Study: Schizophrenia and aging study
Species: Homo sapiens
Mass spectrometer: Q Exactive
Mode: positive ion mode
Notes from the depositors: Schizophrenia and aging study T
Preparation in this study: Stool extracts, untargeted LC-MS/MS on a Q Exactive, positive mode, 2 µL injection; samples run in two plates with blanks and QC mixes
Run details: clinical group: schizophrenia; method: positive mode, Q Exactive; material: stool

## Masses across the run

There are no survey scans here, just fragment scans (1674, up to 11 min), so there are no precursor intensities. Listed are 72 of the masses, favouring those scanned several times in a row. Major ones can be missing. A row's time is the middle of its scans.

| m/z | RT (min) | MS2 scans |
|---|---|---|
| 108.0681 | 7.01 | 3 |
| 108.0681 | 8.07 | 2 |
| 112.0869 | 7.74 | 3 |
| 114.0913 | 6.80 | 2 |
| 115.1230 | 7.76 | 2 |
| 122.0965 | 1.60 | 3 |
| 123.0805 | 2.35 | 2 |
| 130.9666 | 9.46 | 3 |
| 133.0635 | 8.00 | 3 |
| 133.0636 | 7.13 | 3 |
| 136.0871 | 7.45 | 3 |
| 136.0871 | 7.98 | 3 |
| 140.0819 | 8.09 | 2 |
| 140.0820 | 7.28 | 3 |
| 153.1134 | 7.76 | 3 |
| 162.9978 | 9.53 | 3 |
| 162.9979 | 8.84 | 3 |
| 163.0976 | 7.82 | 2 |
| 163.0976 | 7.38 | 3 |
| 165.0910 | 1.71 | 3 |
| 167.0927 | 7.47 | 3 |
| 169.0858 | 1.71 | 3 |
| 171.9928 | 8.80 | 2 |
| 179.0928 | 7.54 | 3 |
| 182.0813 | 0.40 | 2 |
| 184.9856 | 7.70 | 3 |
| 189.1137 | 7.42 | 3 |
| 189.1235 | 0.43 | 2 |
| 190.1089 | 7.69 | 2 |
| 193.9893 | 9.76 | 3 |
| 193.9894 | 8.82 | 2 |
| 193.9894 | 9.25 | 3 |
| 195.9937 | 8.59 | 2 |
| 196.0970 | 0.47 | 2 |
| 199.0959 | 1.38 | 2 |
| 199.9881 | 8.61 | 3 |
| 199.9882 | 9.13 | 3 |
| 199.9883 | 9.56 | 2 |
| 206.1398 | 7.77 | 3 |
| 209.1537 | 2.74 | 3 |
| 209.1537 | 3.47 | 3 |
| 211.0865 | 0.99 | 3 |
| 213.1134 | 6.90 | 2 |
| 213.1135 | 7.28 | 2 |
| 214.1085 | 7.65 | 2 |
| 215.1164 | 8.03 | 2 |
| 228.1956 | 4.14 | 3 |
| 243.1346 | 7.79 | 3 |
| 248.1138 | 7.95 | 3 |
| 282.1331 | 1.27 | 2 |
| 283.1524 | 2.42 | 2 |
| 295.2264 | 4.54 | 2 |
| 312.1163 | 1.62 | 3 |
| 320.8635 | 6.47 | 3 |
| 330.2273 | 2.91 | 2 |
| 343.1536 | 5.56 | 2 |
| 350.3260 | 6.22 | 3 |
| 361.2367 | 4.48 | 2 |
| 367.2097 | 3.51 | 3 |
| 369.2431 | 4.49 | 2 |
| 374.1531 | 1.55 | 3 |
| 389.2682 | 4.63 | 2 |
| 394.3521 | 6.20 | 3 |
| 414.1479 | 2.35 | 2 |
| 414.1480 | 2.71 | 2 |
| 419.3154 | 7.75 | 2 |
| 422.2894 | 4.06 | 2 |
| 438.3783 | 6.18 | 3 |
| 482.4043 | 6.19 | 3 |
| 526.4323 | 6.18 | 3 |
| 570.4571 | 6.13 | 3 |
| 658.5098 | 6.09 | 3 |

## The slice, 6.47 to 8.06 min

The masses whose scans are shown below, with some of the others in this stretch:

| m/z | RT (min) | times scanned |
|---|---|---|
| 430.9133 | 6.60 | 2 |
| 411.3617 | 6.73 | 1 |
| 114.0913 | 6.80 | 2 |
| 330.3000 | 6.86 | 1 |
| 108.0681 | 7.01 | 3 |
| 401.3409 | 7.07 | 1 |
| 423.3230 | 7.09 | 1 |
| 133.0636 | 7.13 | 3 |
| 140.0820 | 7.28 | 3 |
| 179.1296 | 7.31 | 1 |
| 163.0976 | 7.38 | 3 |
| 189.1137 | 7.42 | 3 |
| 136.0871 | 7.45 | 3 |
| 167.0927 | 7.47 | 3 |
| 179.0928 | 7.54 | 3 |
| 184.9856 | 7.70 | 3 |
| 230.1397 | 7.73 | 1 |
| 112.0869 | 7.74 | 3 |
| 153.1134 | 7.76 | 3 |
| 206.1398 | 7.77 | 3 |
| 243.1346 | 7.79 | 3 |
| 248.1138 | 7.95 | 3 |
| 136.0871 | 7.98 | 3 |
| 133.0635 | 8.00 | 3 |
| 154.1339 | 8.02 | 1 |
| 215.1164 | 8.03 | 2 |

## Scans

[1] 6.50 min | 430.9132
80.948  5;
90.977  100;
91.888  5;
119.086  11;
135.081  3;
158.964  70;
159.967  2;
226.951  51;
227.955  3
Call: Likely salt cluster ion.

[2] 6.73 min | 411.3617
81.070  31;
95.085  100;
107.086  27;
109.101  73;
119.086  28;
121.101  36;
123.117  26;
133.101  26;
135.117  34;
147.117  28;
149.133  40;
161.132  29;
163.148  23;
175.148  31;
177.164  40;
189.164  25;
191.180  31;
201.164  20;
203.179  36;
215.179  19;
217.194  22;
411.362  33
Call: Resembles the [M+H-H2O]+ spectrum of 24(S)-hydroxycholesterol (CC(C)C(O)CCC(C)C1CCC2C3CC=C4CC(O)CCC4(C)C3CCC12C, m/z 385.3465); the precursor differs by +C2H2. That gives C29H47O+. Likely change: C2H2 more (two carbons and a double bond). The scaffold is a hypothesis.
Fragment ions: 411.362 C29H47O+ (precursor) | 217.194 C16H25+ | 215.179 C16H23+ | 203.179 C15H23+ | 201.164 C15H21+ | 191.180 C14H23+ | 189.164 C14H21+ | 177.164 C13H21+ | 175.148 C13H19+ | 163.148 C12H19+ | 161.132 C12H17+ | 149.133 C11H17+ | 147.117 C11H15+ | 135.117 C10H15+ | 133.101 C10H13+ | 123.117 C9H15+ | 121.101 C9H13+ | 119.086 C9H11+ | 109.101 C8H13+ | 107.086 C8H11+ | 95.085 C7H11+ | 81.070 C6H9+

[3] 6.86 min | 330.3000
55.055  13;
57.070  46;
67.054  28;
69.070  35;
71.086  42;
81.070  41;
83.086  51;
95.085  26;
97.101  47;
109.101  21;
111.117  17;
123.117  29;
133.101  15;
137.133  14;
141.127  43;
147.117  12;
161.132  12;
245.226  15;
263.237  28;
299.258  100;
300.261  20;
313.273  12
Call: Composition C19H40NO3+; not identified further.
Fragment ions: 313.273 C19H37O3+ | 299.258 C18H35O3+ | 263.237 C18H31O+ | 245.226 C18H29+ | 161.132 C12H17+ | 147.117 C11H15+ | 141.127 C9H17O+ | 137.133 C10H17+ | 133.101 C10H13+ | 123.117 C9H15+ | 111.117 C8H15+ | 109.101 C8H13+ | 97.101 C7H13+ | 95.085 C7H11+ | 83.086 C6H11+ | 81.070 C6H9+ | 71.086 C5H11+ | 69.070 C5H9+ | 67.054 C5H7+ | 57.070 C4H9+ | 55.055 C4H7+

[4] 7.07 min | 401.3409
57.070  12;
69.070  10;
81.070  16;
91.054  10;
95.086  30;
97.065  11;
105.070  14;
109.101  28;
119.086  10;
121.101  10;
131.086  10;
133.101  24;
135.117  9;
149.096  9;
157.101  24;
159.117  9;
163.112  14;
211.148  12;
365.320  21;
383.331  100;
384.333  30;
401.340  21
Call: Composition C27H45O2+; not identified further. Likely class: Steroids and steroid derivatives.
Fragment ions: 401.340 C27H45O2+ (precursor) | 383.331 C27H43O+ | 365.320 C27H41+ | 211.148 C16H19+ | 163.112 C11H15O+ | 159.117 C12H15+ | 157.101 C12H13+ | 149.096 C10H13O+ | 135.117 C10H15+ | 133.101 C10H13+ | 131.086 C10H11+ | 121.101 C9H13+ | 119.086 C9H11+ | 109.101 C8H13+ | 105.070 C8H9+ | 97.065 C6H9O+ | 95.086 C7H11+ | 91.054 C7H7+ | 81.070 C6H9+ | 69.070 C5H9+ | 57.070 C4H9+

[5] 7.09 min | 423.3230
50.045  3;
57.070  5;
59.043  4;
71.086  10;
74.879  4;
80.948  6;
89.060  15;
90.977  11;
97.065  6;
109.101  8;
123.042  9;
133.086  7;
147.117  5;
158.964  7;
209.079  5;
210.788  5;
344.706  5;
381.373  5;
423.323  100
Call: Composition C27H44NaO2+; not identified further. Another ion of the same compound would help confirm this.

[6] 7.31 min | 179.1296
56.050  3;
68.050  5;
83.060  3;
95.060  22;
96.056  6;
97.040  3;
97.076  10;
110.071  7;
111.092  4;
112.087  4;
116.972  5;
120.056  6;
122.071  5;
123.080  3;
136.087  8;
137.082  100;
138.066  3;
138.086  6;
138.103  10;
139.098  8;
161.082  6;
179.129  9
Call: C9H15N4+; most likely C9H14N4 as [M+H]+. No structure assigned.
Fragment ions: 179.129 C9H15N4+ (precursor) | 139.098 C6H11N4+ | 138.103 C7H12N3+ | 137.082 C6H9N4+ | 136.087 C7H10N3+ | 122.071 C6H8N3+ | 120.056 C6H6N3+ | 112.087 C5H10N3+ | 110.071 C5H8N3+ | 97.076 C5H9N2+ | 96.056 C4H6N3+ | 95.060 C5H7N2+ | 68.050 C4H6N+

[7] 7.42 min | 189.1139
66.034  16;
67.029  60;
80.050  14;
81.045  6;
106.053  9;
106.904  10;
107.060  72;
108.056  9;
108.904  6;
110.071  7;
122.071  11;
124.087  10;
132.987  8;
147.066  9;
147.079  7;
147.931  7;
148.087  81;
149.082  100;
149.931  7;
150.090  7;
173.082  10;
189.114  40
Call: Ion formula probably C10H13N4+.
Fragment ions: 189.114 C10H13N4+ (precursor) | 173.082 C9H9N4+ | 149.082 C7H9N4+ | 148.087 C8H10N3+ | 147.066 C7H7N4+ | 124.087 C6H10N3+ | 122.071 C6H8N3+ | 110.071 C5H8N3+ | 108.056 C5H6N3+ | 107.060 C6H7N2+ | 81.045 C4H5N2+ | 80.050 C5H6N+ | 67.029 C3H3N2+ | 66.034 C4H4N+

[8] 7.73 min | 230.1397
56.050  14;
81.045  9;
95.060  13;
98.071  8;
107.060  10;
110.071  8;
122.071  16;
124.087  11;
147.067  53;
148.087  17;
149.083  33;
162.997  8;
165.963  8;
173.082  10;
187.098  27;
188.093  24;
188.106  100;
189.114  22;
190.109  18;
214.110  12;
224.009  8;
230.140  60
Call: Composition C12H16N5+; not identified further. Another ion of the same compound would help confirm this.
Fragment ions: 230.140 C12H16N5+ (precursor) | 214.110 C11H12N5+ | 189.114 C10H13N4+ | 188.106 C10H12N4+• | 188.093 C9H10N5+ | 187.098 C10H11N4+ | 173.082 C9H9N4+ | 149.083 C7H9N4+ | 148.087 C8H10N3+ | 147.067 C7H7N4+ | 124.087 C6H10N3+ | 122.071 C6H8N3+ | 110.071 C5H8N3+ | 107.060 C6H7N2+ | 98.071 C4H8N3+ | 95.060 C5H7N2+ | 81.045 C4H5N2+ | 56.050 C3H6N+

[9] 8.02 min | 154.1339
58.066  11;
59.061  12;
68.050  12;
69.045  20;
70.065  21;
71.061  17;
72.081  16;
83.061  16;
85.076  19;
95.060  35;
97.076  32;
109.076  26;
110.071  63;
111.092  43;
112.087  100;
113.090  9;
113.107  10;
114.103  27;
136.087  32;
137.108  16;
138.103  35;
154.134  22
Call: Composition C8H16N3+; not identified further.
Fragment ions: 154.134 C8H16N3+ (precursor) | 138.103 C7H12N3+ | 137.108 C8H13N2+ | 114.103 C5H12N3+ | 113.107 C6H13N2+ | 112.087 C5H10N3+ | 111.092 C6H11N2+ | 110.071 C5H8N3+ | 109.076 C6H9N2+ | 97.076 C5H9N2+ | 95.060 C5H7N2+ | 85.076 C4H9N2+ | 83.061 C4H7N2+ | 72.081 C4H10N+ | 71.061 C3H7N2+ | 70.065 C4H8N+ | 69.045 C3H5N2+ | 68.050 C4H6N+ | 59.061 C2H7N2+ | 58.066 C3H8N+

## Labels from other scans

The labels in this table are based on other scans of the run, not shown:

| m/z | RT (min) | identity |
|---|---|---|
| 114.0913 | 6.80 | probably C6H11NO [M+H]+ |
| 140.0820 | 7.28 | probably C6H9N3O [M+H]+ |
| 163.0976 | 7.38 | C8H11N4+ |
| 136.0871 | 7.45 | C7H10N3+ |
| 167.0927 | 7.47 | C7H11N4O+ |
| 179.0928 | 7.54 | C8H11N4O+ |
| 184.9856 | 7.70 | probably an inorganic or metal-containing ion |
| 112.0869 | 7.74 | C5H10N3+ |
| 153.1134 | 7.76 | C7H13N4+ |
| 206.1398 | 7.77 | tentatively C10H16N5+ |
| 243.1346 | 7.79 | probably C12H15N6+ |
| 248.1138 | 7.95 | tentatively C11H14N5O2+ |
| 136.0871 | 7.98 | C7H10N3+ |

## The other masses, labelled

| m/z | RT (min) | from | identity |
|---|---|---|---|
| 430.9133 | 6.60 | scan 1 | probably a salt cluster ion |
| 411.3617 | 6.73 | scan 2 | C29H47O+ |
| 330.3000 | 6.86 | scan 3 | C19H40NO3+ |
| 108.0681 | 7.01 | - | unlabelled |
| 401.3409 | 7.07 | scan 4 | C27H45O2+ |
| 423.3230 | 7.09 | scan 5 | probably C27H44NaO2+ |
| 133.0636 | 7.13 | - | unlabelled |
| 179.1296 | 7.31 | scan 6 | probably C9H14N4 [M+H]+ |
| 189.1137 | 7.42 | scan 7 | tentatively C10H13N4+ |
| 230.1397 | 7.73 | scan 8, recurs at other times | probably C12H16N5+ (perhaps background, or a peak's tail) |
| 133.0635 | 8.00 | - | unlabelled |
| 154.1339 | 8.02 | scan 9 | C8H16N3+ |
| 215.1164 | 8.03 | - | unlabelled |